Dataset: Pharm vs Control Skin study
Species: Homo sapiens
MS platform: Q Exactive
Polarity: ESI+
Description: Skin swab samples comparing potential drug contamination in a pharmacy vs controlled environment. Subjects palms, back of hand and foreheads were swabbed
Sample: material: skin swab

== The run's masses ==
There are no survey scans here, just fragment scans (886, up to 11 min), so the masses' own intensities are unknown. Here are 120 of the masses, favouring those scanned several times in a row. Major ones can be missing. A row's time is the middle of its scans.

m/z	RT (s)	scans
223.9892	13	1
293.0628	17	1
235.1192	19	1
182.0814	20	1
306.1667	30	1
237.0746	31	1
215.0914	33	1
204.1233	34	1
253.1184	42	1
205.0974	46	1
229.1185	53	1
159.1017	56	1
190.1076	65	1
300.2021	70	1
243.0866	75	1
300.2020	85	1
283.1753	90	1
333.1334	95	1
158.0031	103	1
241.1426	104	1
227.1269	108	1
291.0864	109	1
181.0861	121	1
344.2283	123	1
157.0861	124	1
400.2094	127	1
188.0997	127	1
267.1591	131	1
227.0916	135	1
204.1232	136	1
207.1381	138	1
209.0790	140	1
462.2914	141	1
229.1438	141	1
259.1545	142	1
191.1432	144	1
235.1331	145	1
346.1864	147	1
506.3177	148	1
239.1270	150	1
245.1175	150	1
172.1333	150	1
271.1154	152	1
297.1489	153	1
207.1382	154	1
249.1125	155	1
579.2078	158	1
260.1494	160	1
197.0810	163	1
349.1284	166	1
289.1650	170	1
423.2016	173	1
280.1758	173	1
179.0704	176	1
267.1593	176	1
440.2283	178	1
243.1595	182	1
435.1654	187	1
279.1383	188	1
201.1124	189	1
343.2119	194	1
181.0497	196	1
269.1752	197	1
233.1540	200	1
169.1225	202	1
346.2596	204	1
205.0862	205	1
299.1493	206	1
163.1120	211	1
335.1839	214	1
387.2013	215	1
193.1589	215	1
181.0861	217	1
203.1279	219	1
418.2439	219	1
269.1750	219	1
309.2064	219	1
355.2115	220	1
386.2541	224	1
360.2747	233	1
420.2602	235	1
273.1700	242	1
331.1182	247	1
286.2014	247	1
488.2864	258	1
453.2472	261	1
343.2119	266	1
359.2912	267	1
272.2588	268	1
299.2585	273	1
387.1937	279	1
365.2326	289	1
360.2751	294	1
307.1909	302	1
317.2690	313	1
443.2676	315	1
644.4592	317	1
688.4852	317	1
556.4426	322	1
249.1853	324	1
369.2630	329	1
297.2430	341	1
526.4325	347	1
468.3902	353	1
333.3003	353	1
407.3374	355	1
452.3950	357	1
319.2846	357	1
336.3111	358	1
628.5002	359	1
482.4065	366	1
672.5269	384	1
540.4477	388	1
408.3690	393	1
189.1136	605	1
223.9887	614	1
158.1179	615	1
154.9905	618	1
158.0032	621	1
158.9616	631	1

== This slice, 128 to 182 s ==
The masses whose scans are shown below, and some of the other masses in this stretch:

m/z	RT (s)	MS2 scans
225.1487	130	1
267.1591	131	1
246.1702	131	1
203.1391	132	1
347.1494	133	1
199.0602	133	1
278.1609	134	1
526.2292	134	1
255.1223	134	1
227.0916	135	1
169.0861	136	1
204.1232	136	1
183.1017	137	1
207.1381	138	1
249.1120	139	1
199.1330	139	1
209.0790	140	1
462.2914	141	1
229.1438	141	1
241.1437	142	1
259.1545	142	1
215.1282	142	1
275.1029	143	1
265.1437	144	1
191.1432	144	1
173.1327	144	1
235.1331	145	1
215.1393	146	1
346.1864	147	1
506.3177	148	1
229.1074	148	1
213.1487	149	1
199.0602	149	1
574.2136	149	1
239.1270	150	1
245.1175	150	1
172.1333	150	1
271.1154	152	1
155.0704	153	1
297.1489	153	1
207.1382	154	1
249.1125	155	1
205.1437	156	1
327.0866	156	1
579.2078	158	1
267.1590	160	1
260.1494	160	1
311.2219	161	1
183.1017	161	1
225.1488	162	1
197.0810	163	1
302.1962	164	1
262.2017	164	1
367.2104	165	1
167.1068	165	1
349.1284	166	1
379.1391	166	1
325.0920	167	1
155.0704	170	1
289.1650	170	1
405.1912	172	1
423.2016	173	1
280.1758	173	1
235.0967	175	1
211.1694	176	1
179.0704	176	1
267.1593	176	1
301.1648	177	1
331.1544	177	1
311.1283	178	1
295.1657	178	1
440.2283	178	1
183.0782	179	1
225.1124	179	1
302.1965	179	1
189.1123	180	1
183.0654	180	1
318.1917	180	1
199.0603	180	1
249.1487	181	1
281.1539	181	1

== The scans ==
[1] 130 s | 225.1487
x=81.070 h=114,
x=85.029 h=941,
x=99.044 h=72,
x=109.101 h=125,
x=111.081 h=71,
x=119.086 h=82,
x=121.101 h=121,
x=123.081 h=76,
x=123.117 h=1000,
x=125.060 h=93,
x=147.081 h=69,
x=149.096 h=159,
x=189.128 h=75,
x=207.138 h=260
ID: Composition C13H21O3+; not identified further.
Peak assignments: 207.138: C13H19O2+ (H2O lost); 189.128: C13H17O+ (2 H2O lost); 149.096: C10H13O+ (C3H8O2 lost); 147.081: C10H11O+; 125.060: C7H9O2+; 123.117: C9H15+; 123.081: C8H11O+; 121.101: C9H13+; 119.086: C9H11+; 111.081: C7H11O+; 109.101: C8H13+; 99.044: C5H7O2+; 85.029: C4H5O2+; 81.070: C6H9+

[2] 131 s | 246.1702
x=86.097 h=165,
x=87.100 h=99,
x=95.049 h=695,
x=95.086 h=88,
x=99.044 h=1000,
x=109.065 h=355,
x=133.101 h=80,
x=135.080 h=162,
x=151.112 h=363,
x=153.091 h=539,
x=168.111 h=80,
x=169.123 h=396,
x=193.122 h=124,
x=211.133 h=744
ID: Composition C12H24NO4+; not identified further.
Peak assignments: 211.133: C12H19O3+ (H2O + NH3 lost); 193.122: C12H17O2+ (2 H2O + NH3 lost); 169.123: C10H17O2+ (C2H7NO2 lost); 153.091: C9H13O2+; 151.112: C10H15O+; 135.080: C9H11O+; 133.101: C10H13+; 109.065: C7H9O+; 99.044: C5H7O2+; 95.086: C7H11+; 95.049: C6H7O+

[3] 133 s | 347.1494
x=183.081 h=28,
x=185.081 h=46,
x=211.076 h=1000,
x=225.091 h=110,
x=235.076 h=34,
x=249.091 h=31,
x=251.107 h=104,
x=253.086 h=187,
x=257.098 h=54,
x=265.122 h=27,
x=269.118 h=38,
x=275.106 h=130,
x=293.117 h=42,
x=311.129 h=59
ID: Tentatively Oc1ccc2cc1-c1cc(ccc1O)CC(O)C(O)CC(O)C(O)C2 or a related isomer (C19H22O6, [M+H]+).
Peak assignments: 311.129: C19H19O4+ (2 H2O lost); 293.117: C19H17O3+ (3 H2O lost); 275.106: C19H15O2+; 253.086: C16H13O3+; 251.107: C17H15O2+; 225.091: C15H13O2+; 211.076: C14H11O2+; 185.081: C9H13O4+
Ranked candidates for C19H22O6 [M+H]+: 35% Oc1ccc2cc1-c1cc(ccc1O)CC(O)C(O)CC(O)C(O)C2; 11% Oc1ccc2cc1-c1cc(ccc1O)CC(O)C(O)C(O)CC(O)C2; 54% something else

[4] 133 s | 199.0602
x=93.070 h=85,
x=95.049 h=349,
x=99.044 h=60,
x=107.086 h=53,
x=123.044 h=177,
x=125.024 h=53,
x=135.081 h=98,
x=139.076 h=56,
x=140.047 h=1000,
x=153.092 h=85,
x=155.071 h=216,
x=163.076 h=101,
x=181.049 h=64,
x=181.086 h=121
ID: Level 3: C9H10O5 | [M+H]+ | Syringic acid or isomer | COc1cc(C(=O)O)cc(OC)c1O. Compound class: Benzenoids / Benzene and substituted derivatives.
Peak assignments: 181.049: C9H9O4+ (H2O lost); 155.071: C8H11O3+ (CO2 lost); 140.047: C7H8O3+•; 125.024: C6H5O3+ (C3H6O2 lost); 123.044: C7H7O2+ (C2H4O3 lost); 95.049: C6H7O+

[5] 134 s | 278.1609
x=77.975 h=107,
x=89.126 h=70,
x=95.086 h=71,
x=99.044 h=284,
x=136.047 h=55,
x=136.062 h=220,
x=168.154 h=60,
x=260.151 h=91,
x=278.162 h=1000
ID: Ion formula probably C12H24NO6+. A better scan would help confirm this.

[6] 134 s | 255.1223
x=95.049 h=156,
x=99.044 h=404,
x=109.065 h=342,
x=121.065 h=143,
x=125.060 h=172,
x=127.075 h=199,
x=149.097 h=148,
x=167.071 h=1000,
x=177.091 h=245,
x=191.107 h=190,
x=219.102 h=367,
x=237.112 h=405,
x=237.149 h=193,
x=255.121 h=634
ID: Ranked ion formulas (unconfirmed): C13H19O5+ 0.90. The first would be C13H18O5 as [M+H]+. Under C13H19O5+: peaks explained: 237.112 C13H17O4+, 219.102 C13H15O3+, 191.107 C12H15O2+, 177.091 C11H13O2+, 167.071 C9H11O3+, 149.097 C10H13O+, 127.075 C7H11O2+, 125.060 C7H9O2+, 121.065 C8H9O+, 109.065 C7H9O+, 99.044 C5H7O2+, 95.049 C6H7O+. Losses from the precursor: H2O to 237.112, 2 H2O to 219.102, CH2O2 + H2O to 191.107, C6H10O4 to 109.065.

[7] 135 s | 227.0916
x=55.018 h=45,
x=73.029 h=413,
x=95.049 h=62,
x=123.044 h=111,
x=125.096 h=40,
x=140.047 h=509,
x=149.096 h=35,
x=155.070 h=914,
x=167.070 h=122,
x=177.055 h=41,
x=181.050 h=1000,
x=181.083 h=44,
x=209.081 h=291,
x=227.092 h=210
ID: Likely formula C11H14O5 ([M+H]+, ion C11H15O5+). Likely class: Organooxygen compounds.
Peak assignments: 227.092: C11H15O5+ (precursor); 209.081: C11H13O4+ (H2O lost); 181.050: C9H9O4+ (C2H6O lost); 177.055: C10H9O3+; 167.070: C9H11O3+ (C2H4O2 lost); 155.070: C8H11O3+ (C3H4O2 lost); 140.047: C7H8O3+•; 125.096: C8H13O+; 123.044: C7H7O2+; 95.049: C6H7O+; 73.029: C3H5O2+; 55.018: C3H3O+
Ranked candidates for C11H14O5 [M+H]+: 44% COc1cc(C(=O)CCO)cc(OC)c1O; 3% COc1cc(C(=O)CCO)cc(CO)c1O; 53% something else

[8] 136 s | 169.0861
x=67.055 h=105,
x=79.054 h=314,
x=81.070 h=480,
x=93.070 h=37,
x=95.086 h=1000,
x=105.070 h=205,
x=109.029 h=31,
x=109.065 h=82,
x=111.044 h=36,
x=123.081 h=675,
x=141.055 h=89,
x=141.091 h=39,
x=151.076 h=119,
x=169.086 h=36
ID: Composition C9H13O3+; not identified further.
Peak assignments: 169.086: C9H13O3+ (precursor); 151.076: C9H11O2+ (H2O lost); 141.055: C7H9O3+ (C2H4 lost); 123.081: C8H11O+ (CH2O2 lost); 109.065: C7H9O+ (C2H4O2 lost); 105.070: C8H9+ (CH2O2 + H2O lost); 95.086: C7H11+ (C2H2O3 lost); 81.070: C6H9+ (C3H4O3 lost); 79.054: C6H7+ (C3H6O3 lost); 67.055: C5H7+

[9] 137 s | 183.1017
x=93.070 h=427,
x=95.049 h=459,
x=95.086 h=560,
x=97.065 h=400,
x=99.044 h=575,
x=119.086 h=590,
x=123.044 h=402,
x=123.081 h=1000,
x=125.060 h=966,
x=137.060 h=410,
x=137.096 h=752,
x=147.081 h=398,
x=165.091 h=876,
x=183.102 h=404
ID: Composition C10H15O3+; not identified further.
Peak assignments: 183.102: C10H15O3+ (precursor); 165.091: C10H13O2+ (H2O lost); 147.081: C10H11O+ (2 H2O lost); 137.096: C9H13O+ (CH2O2 lost); 137.060: C8H9O2+ (C2H6O lost); 125.060: C7H9O2+ (C3H6O lost); 123.081: C8H11O+ (C2H4O2 lost); 123.044: C7H7O2+ (C3H8O lost); 119.086: C9H11+ (CH2O2 + H2O lost); 99.044: C5H7O2+ (C5H8O lost); 97.065: C6H9O+ (C4H6O2 lost); 95.086: C7H11+ (C3H4O3 lost); 95.049: C6H7O+ (C4H8O2 lost); 93.070: C7H9+ (C3H6O3 lost)

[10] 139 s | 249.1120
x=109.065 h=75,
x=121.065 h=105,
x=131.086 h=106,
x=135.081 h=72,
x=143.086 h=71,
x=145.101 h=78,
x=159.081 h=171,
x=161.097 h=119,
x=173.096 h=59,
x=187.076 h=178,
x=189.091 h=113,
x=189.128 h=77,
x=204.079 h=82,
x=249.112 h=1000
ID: Composition C14H17O4+; not identified further.
Peak assignments: 249.112: C14H17O4+ (precursor); 204.079: C12H12O3+•; 189.091: C12H13O2+ (C2H4O2 lost); 187.076: C12H11O2+ (C2H6O2 lost); 173.096: C12H13O+ (C2H4O3 lost); 161.097: C11H13O+ (C3H4O3 lost); 159.081: C11H11O+ (C3H6O3 lost); 145.101: C11H13+; 143.086: C11H11+; 135.081: C9H11O+; 131.086: C10H11+; 121.065: C8H9O+; 109.065: C7H9O+

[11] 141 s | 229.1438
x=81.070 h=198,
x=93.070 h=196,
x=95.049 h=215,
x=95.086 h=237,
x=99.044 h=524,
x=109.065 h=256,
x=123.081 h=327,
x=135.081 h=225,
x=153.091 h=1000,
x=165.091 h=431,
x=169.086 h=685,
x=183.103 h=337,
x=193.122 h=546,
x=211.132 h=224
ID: Likely formula C12H20O4 ([M+H]+, ion C12H21O4+).
Peak assignments: 211.132: C12H19O3+ (H2O lost); 193.122: C12H17O2+ (2 H2O lost); 169.086: C9H13O3+ (C3H8O lost); 165.091: C10H13O2+; 153.091: C9H13O2+ (C3H8O2 lost); 135.081: C9H11O+; 123.081: C8H11O+; 109.065: C7H9O+; 99.044: C5H7O2+; 95.086: C7H11+; 95.049: C6H7O+; 93.070: C7H9+; 81.070: C6H9+

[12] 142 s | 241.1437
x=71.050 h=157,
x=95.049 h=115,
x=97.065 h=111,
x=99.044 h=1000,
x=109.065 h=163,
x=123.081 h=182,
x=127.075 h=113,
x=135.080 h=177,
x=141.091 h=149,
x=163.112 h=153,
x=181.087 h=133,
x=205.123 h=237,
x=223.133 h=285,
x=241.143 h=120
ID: Composition C13H21O4+; not identified further.
Peak assignments: 241.143: C13H21O4+ (precursor); 223.133: C13H19O3+ (H2O lost); 205.123: C13H17O2+ (2 H2O lost); 181.087: C10H13O3+ (C3H8O lost); 163.112: C11H15O+ (C2H6O3 lost); 141.091: C8H13O2+; 135.080: C9H11O+; 127.075: C7H11O2+; 123.081: C8H11O+; 109.065: C7H9O+; 99.044: C5H7O2+; 97.065: C6H9O+; 95.049: C6H7O+; 71.050: C4H7O+

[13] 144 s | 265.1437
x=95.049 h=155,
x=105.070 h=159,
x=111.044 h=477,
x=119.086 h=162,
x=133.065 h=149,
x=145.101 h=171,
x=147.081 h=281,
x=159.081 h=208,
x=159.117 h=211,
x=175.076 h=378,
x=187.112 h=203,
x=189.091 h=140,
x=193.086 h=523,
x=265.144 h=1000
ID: Composition C15H21O4+; not identified further.
Peak assignments: 265.144: C15H21O4+ (precursor); 193.086: C11H13O3+ (C4H8O lost); 189.091: C12H13O2+ (C3H8O2 lost); 187.112: C13H15O+ (C2H6O3 lost); 175.076: C11H11O2+ (C4H10O2 lost); 159.117: C12H15+; 159.081: C11H11O+; 147.081: C10H11O+; 145.101: C11H13+; 133.065: C9H9O+; 119.086: C9H11+; 111.044: C6H7O2+; 105.070: C8H9+; 95.049: C6H7O+

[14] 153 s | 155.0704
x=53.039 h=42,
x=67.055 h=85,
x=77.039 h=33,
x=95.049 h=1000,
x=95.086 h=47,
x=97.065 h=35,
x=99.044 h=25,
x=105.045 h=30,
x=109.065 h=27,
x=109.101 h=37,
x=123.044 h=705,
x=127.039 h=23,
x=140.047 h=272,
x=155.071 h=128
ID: Composition C8H11O3+; not identified further. May be an in-source fragment.
Peak assignments: 155.071: C8H11O3+ (precursor); 140.047: C7H8O3+•; 123.044: C7H7O2+ (CH4O lost); 95.049: C6H7O+ (C2H4O2 lost); 67.055: C5H7+ (C3H4O3 lost); 53.039: C4H5+

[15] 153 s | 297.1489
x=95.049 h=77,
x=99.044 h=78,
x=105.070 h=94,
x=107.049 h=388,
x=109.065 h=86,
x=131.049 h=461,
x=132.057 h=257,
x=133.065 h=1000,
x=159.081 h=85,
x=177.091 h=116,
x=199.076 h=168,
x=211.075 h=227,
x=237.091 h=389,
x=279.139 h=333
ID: Composition C19H21O3+; not identified further.
Peak assignments: 279.139: C19H19O2+ (H2O lost); 237.091: C16H13O2+ (C3H8O lost); 211.075: C14H11O2+ (C5H10O lost); 199.076: C13H11O2+ (C6H10O lost); 177.091: C11H13O2+; 159.081: C11H11O+; 133.065: C9H9O+; 132.057: C9H8O+•; 131.049: C9H7O+; 109.065: C7H9O+; 107.049: C7H7O+; 105.070: C8H9+; 99.044: C5H7O2+; 95.049: C6H7O+

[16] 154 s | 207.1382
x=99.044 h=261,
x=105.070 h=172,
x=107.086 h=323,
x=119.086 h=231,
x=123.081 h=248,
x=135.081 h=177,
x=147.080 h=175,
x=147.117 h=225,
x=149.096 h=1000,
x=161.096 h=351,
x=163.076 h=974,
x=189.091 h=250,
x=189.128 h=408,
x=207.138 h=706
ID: Composition C13H19O2+; not identified further.
Peak assignments: 207.138: C13H19O2+ (precursor); 189.128: C13H17O+ (H2O lost); 163.076: C10H11O2+ (C3H8 lost); 161.096: C11H13O+ (C2H6O lost); 149.096: C10H13O+ (C3H6O lost); 147.117: C11H15+ (C2H4O2 lost); 147.080: C10H11O+ (C3H8O lost); 135.081: C9H11O+ (C4H8O lost); 123.081: C8H11O+ (C5H8O lost); 119.086: C9H11+ (C4H8O2 lost); 107.086: C8H11+; 105.070: C8H9+; 99.044: C5H7O2+
Ranked candidates for C13H18O2 [M+H]+: 10% 3,5,5-trimethyl-4-[(E)-3-oxobut-1-enyl]cyclohex-3-en-1-one, CC(=O)C=CC1=C(C)CC(=O)CC1(C)C; 5% 4-Oxo-b-ionone, CC(=O)C=CC1=C(C)C(=O)CCC1(C)C; 85% something else

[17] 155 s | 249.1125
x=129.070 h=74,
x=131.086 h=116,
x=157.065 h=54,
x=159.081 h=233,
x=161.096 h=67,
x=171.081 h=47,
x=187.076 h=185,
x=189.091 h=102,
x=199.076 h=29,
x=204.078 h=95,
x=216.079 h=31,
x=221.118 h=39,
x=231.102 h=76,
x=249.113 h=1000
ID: Composition C14H17O4+; not identified further.
Peak assignments: 249.113: C14H17O4+ (precursor); 231.102: C14H15O3+ (H2O lost); 221.118: C13H17O3+ (CO lost); 216.079: C13H12O3+•; 204.078: C12H12O3+•; 199.076: C13H11O2+; 189.091: C12H13O2+ (C2H4O2 lost); 187.076: C12H11O2+ (C2H6O2 lost); 171.081: C12H11O+ (C2H6O3 lost); 161.096: C11H13O+ (C3H4O3 lost); 159.081: C11H11O+ (C3H6O3 lost); 157.065: C11H9O+ (C3H8O3 lost); 131.086: C10H11+; 129.070: C10H9+

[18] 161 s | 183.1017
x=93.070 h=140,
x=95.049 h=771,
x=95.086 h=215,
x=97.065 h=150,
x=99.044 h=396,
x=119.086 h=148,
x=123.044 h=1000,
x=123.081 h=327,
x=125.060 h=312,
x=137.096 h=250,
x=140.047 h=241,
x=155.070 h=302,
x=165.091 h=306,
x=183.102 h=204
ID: Composition C10H15O3+; not identified further.
Peak assignments: 183.102: C10H15O3+ (precursor); 165.091: C10H13O2+ (H2O lost); 155.070: C8H11O3+ (C2H4 lost); 140.047: C7H8O3+•; 137.096: C9H13O+ (CH2O2 lost); 125.060: C7H9O2+ (C3H6O lost); 123.081: C8H11O+ (C2H4O2 lost); 123.044: C7H7O2+ (C3H8O lost); 119.086: C9H11+ (CH2O2 + H2O lost); 99.044: C5H7O2+ (C5H8O lost); 97.065: C6H9O+ (C4H6O2 lost); 95.086: C7H11+ (C3H4O3 lost); 95.049: C6H7O+ (C4H8O2 lost); 93.070: C7H9+ (C3H6O3 lost)

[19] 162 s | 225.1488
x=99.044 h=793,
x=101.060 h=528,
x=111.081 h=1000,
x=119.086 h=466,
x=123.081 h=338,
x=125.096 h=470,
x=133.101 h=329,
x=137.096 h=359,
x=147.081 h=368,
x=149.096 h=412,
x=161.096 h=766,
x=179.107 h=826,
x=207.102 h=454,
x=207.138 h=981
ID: Likely formula C13H20O3 ([M+H]+, ion C13H21O3+).
Peak assignments: 207.138: C13H19O2+ (H2O lost); 179.107: C11H15O2+ (C2H6O lost); 161.096: C11H13O+; 149.096: C10H13O+ (C3H8O2 lost); 147.081: C10H11O+; 137.096: C9H13O+ (C4H8O2 lost); 133.101: C10H13+ (C3H8O3 lost); 125.096: C8H13O+; 123.081: C8H11O+; 119.086: C9H11+; 111.081: C7H11O+; 101.060: C5H9O2+; 99.044: C5H7O2+

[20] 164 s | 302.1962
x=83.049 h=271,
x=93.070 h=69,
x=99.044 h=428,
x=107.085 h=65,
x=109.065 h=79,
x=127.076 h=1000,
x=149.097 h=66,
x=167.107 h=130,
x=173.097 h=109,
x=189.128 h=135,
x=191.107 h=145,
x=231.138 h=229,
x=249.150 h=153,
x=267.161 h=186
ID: Likely formula C15H24O5 ([M+NH4]+, ion C15H28NO5+).
Peak assignments: 249.150: C15H21O3+ (2 H2O + NH3 lost); 231.138: C15H19O2+; 191.107: C12H15O2+; 189.128: C13H17O+; 173.097: C12H13O+; 167.107: C10H15O2+; 149.097: C10H13O+; 127.076: C7H11O2+; 109.065: C7H9O+; 107.085: C8H11+; 99.044: C5H7O2+; 93.070: C7H9+; 83.049: C5H7O+
Ranked candidates for C15H24O5 [M+NH4]+: 15% 14-hydroxypentadecane-2,5,8,11-tetrone, CC(=O)CCC(=O)CCC(=O)CCC(=O)CCC(C)O; 85% something else

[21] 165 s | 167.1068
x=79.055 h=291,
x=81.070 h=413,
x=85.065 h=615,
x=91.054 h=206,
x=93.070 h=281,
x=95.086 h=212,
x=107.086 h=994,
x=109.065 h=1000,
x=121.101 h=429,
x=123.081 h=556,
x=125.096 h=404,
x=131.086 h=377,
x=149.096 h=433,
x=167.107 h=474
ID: Composition C10H15O2+; not identified further.
Peak assignments: 167.107: C10H15O2+ (precursor); 149.096: C10H13O+ (H2O lost); 131.086: C10H11+ (2 H2O lost); 125.096: C8H13O+ (C2H2O lost); 123.081: C8H11O+ (C2H4O lost); 121.101: C9H13+ (CH2O2 lost); 109.065: C7H9O+ (C3H6O lost); 107.086: C8H11+ (C2H4O2 lost); 95.086: C7H11+ (C3H4O2 lost); 93.070: C7H9+ (C3H6O2 lost); 91.054: C7H7+ (C3H8O2 lost); 85.065: C5H9O+ (C5H6O lost); 81.070: C6H9+ (C4H6O2 lost); 79.055: C6H7+ (C4H8O2 lost)

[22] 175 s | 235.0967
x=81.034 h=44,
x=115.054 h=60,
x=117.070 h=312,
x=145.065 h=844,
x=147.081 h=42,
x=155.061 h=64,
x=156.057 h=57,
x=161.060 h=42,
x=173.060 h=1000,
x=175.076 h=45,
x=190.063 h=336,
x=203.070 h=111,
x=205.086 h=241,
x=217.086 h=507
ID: Composition C13H15O4+; not identified further. May be an in-source fragment.
Peak assignments: 217.086: C13H13O3+ (H2O lost); 205.086: C12H13O3+ (CH2O lost); 203.070: C12H11O3+ (CH4O lost); 190.063: C11H10O3+•; 175.076: C11H11O2+ (C2H4O2 lost); 173.060: C11H9O2+ (C2H6O2 lost); 161.060: C10H9O2+ (C3H6O2 lost); 147.081: C10H11O+ (C3H4O3 lost); 145.065: C10H9O+ (C3H6O3 lost); 117.070: C9H9+; 115.054: C9H7+; 81.034: C5H5O+

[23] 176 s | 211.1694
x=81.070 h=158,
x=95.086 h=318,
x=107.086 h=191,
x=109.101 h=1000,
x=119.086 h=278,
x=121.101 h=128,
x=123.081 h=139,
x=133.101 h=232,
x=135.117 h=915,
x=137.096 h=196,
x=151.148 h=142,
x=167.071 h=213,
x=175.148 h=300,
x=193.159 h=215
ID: Likely formula C13H22O2 ([M+H]+, ion C13H23O2+).
Peak assignments: 193.159: C13H21O+ (H2O lost); 175.148: C13H19+ (2 H2O lost); 151.148: C11H19+ (C2H4O2 lost); 137.096: C9H13O+ (C4H10O lost); 135.117: C10H15+ (C3H8O2 lost); 133.101: C10H13+; 123.081: C8H11O+ (C5H12O lost); 121.101: C9H13+ (C4H10O2 lost); 109.101: C8H13+; 107.086: C8H11+; 95.086: C7H11+; 81.070: C6H9+

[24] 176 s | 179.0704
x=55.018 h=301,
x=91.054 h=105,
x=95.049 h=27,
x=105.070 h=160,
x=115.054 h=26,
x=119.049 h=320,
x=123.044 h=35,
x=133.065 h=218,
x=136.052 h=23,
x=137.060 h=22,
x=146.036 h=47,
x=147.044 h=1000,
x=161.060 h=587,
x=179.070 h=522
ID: [M+H]+ of Coniferyl aldehyde (C10H10O3); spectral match. COc1cc(C=CC=O)ccc1O. Compound class: Benzenoids / Phenols.
Peak assignments: 179.070: C10H11O3+ (precursor); 161.060: C10H9O2+ (H2O lost); 147.044: C9H7O2+ coumaroyl acylium; 137.060: C8H9O2+ (C2H2O lost); 133.065: C9H9O+ (CH2O2 lost); 123.044: C7H7O2+ (piece *c1ccc(O)c(OC)c1); 119.049: C8H7O+ (C2H4O2 lost); 115.054: C9H7+ (CH2O2 + H2O lost); 105.070: C8H9+ (C2H2O3 lost); 95.049: C6H7O+ (C4H4O2 lost); 91.054: C7H7+ benzyl/tropylium; 55.018: C3H3O+

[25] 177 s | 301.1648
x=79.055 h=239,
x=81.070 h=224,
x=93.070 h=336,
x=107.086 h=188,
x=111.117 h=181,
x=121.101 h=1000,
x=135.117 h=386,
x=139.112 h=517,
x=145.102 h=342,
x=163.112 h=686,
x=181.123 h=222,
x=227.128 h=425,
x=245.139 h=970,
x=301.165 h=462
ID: Composition C15H25O6+; not identified further.
Peak assignments: 301.165: C15H25O6+ (precursor); 245.139: C12H21O5+ (C3H4O lost); 227.128: C12H19O4+ (C3H6O2 lost); 181.123: C11H17O2+; 163.112: C11H15O+; 145.102: C11H13+; 139.112: C9H15O+; 135.117: C10H15+; 121.101: C9H13+; 111.117: C8H15+; 107.086: C8H11+; 93.070: C7H9+; 81.070: C6H9+; 79.055: C6H7+

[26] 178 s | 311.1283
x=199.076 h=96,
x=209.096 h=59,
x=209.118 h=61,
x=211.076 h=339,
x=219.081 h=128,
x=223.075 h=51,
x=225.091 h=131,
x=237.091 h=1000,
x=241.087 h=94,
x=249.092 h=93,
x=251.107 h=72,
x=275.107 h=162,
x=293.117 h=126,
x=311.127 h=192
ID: Composition C19H19O4+; not identified further.
Peak assignments: 311.127: C19H19O4+ (precursor); 293.117: C19H17O3+ (H2O lost); 275.107: C19H15O2+ (2 H2O lost); 251.107: C17H15O2+ (C2H4O2 lost); 249.092: C17H13O2+ (C2H6O2 lost); 241.087: C15H13O3+ (C4H6O lost); 237.091: C16H13O2+ (C3H6O2 lost); 225.091: C15H13O2+ (C4H6O2 lost); 223.075: C15H11O2+ (C4H8O2 lost); 219.081: C16H11O+ (C3H8O3 lost); 211.076: C14H11O2+; 209.096: C15H13O+; 199.076: C13H11O2+

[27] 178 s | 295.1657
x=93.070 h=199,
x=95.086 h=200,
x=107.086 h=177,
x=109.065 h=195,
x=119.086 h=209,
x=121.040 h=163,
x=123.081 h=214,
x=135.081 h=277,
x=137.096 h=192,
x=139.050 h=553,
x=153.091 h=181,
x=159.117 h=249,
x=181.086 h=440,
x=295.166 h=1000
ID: Ion formula probably C15H23N2O4+.
Peak assignments: 295.166: C15H23N2O4+ (precursor); 181.086: C10H13O3+; 159.117: C12H15+; 153.091: C9H13O2+; 139.050: C6H7N2O2+; 137.096: C9H13O+; 135.081: C9H11O+; 123.081: C8H11O+; 121.040: C6H5N2O+; 119.086: C9H11+; 109.065: C7H9O+; 107.086: C8H11+; 95.086: C7H11+; 93.070: C7H9+

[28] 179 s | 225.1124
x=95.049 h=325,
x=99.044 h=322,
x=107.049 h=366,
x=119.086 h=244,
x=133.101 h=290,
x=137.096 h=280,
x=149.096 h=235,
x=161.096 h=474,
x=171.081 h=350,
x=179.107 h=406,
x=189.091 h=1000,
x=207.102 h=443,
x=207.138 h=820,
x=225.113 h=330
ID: Composition C12H17O4+; not identified further.
Peak assignments: 225.113: C12H17O4+ (precursor); 207.102: C12H15O3+ (H2O lost); 189.091: C12H13O2+ (2 H2O lost); 179.107: C11H15O2+ (CH2O2 lost); 171.081: C12H11O+ (3 H2O lost); 161.096: C11H13O+ (CH2O2 + H2O lost); 149.096: C10H13O+ (C2H4O3 lost); 137.096: C9H13O+ (C3H4O3 lost); 133.101: C10H13+ (C2H4O4 lost); 119.086: C9H11+; 107.049: C7H7O+; 99.044: C5H7O2+; 95.049: C6H7O+

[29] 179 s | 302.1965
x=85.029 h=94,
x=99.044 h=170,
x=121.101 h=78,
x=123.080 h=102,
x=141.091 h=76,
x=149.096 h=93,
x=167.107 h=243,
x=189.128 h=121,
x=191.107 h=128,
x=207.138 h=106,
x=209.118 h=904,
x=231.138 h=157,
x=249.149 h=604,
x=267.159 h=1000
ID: Composition C15H28NO5+; not identified further.
Peak assignments: 267.159: C15H23O4+ (H2O + NH3 lost); 249.149: C15H21O3+ (2 H2O + NH3 lost); 231.138: C15H19O2+; 209.118: C12H17O3+; 207.138: C13H19O2+; 191.107: C12H15O2+; 189.128: C13H17O+; 167.107: C10H15O2+; 149.096: C10H13O+; 141.091: C8H13O2+; 123.080: C8H11O+; 121.101: C9H13+; 99.044: C5H7O2+; 85.029: C4H5O2+

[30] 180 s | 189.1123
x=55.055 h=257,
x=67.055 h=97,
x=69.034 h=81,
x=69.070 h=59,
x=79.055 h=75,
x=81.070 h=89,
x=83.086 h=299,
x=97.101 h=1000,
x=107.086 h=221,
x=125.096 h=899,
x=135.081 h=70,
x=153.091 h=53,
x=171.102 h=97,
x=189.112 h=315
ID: [M+H]+ of Azelaic acid (C9H16O4); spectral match. O=C(O)CCCCCCCC(=O)O Shorthand FA 9:1;O2.
Peak assignments: 189.112: C9H17O4+ (precursor); 171.102: C9H15O3+ (H2O lost); 153.091: C9H13O2+ (2 H2O lost); 135.081: C9H11O+ (3 H2O lost); 125.096: C8H13O+ (CH2O2 + H2O lost); 107.086: C8H11+; 97.101: C7H13+ (C2H4O4 lost); 83.086: C6H11+; 81.070: C6H9+; 79.055: C6H7+; 69.070: C5H9+; 69.034: C4H5O+; 67.055: C5H7+; 55.055: C4H7+

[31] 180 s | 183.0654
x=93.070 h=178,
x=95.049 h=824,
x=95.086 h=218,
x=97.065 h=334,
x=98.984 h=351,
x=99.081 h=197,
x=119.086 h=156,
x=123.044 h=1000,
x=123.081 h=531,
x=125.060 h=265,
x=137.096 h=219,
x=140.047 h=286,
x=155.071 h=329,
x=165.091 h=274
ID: Likely formula C9H10O4 ([M+H]+, ion C9H11O4+).
Peak assignments: 155.071: C8H11O3+ (CO lost); 140.047: C7H8O3+•; 125.060: C7H9O2+ (C2H2O2 lost); 123.044: C7H7O2+ (C2H4O2 lost); 99.081: C6H11O+ (C3O3 lost); 97.065: C6H9O+ (C3H2O3 lost); 95.086: C7H11+ (C2O4 lost); 95.049: C6H7O+ (C3H4O3 lost); 93.070: C7H9+ (C2H2O4 lost)

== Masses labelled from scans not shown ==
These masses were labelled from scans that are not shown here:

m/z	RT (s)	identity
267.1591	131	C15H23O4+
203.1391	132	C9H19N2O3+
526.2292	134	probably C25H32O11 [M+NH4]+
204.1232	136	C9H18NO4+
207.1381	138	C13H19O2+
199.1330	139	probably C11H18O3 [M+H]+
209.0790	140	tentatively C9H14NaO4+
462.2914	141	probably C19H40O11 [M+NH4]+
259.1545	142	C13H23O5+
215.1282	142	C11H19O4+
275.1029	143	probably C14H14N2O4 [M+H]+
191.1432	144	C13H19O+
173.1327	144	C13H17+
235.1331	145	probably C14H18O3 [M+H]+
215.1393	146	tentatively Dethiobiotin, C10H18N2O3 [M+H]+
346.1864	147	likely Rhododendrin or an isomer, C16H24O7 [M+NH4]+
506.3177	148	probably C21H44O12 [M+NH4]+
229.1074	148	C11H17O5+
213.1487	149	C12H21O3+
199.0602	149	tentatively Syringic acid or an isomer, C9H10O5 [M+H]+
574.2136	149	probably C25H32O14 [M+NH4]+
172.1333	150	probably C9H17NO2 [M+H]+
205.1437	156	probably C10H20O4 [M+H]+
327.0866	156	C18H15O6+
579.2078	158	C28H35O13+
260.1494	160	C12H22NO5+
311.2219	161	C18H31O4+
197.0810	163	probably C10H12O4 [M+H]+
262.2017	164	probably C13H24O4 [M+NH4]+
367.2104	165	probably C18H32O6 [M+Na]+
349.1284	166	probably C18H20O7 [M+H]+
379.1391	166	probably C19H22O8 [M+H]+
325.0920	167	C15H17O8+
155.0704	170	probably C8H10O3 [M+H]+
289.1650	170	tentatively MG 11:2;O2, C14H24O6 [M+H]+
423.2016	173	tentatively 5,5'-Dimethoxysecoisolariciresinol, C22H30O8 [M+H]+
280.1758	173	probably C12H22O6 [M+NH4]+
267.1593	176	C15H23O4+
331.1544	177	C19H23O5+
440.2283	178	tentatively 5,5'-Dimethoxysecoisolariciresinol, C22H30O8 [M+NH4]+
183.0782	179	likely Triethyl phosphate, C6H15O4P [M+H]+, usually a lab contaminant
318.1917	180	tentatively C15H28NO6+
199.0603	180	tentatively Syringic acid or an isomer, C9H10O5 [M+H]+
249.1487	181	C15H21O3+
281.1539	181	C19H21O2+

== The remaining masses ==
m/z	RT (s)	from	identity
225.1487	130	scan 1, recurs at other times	C13H21O3+ (perhaps background, or a peak's tail)
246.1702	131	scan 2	C12H24NO4+
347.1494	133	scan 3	tentatively Oc1ccc2cc1-c1cc(ccc1O)CC(O)C(O)CC(O)C(O)C2 or an isomer, C19H22O6 [M+H]+
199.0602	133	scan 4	tentatively Syringic acid or an isomer, C9H10O5 [M+H]+
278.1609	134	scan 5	tentatively C12H24NO6+
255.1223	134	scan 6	unknown
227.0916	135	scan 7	probably C11H14O5 [M+H]+
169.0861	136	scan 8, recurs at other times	C9H13O3+ (perhaps background, or a peak's tail)
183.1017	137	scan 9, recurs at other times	C10H15O3+ (perhaps background, or a peak's tail)
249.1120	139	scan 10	C14H17O4+
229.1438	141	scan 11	probably C12H20O4 [M+H]+
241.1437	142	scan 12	C13H21O4+
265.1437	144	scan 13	C15H21O4+
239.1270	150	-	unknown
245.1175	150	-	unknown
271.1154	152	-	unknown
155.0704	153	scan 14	C8H11O3+
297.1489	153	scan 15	C19H21O3+
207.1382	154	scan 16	C13H19O2+
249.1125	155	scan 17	C14H17O4+
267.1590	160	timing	probably [M+H-H2O]+ of the molecule that gives 302.1962 (C15H24O5)
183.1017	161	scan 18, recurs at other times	C10H15O3+ (perhaps background, or a peak's tail)
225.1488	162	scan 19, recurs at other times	probably C13H20O3 [M+H]+ (perhaps background, or a peak's tail)
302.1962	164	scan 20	probably C15H24O5 [M+NH4]+
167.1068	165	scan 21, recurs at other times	C10H15O2+ (perhaps background, or a peak's tail)
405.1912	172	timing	probably [M+H-H2O]+ of the molecule that gives 423.2016 (tentatively 5,5'-Dimethoxysecoisolariciresinol)
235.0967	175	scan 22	C13H15O4+
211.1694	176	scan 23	probably C13H22O2 [M+H]+
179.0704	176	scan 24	putatively Coniferyl aldehyde, C10H10O3 [M+H]+
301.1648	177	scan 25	C15H25O6+
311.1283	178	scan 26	C19H19O4+
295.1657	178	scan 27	tentatively C15H23N2O4+
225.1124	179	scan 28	C12H17O4+
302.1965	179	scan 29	C15H28NO5+
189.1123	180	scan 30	putatively Azelaic acid, C9H16O4 [M+H]+
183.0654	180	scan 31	probably C9H10O4 [M+H]+

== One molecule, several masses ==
- At 164 s, 2 masses probably come from one molecule, C15H24O5: 302.1962 [M+NH4]+ and 267.1590 [M+H-H2O]+.
- At 173 s, 2 masses probably come from one molecule, tentatively 5,5'-Dimethoxysecoisolariciresinol (C22H30O8): 423.2016 [M+H]+ and 405.1912 [M+H-H2O]+.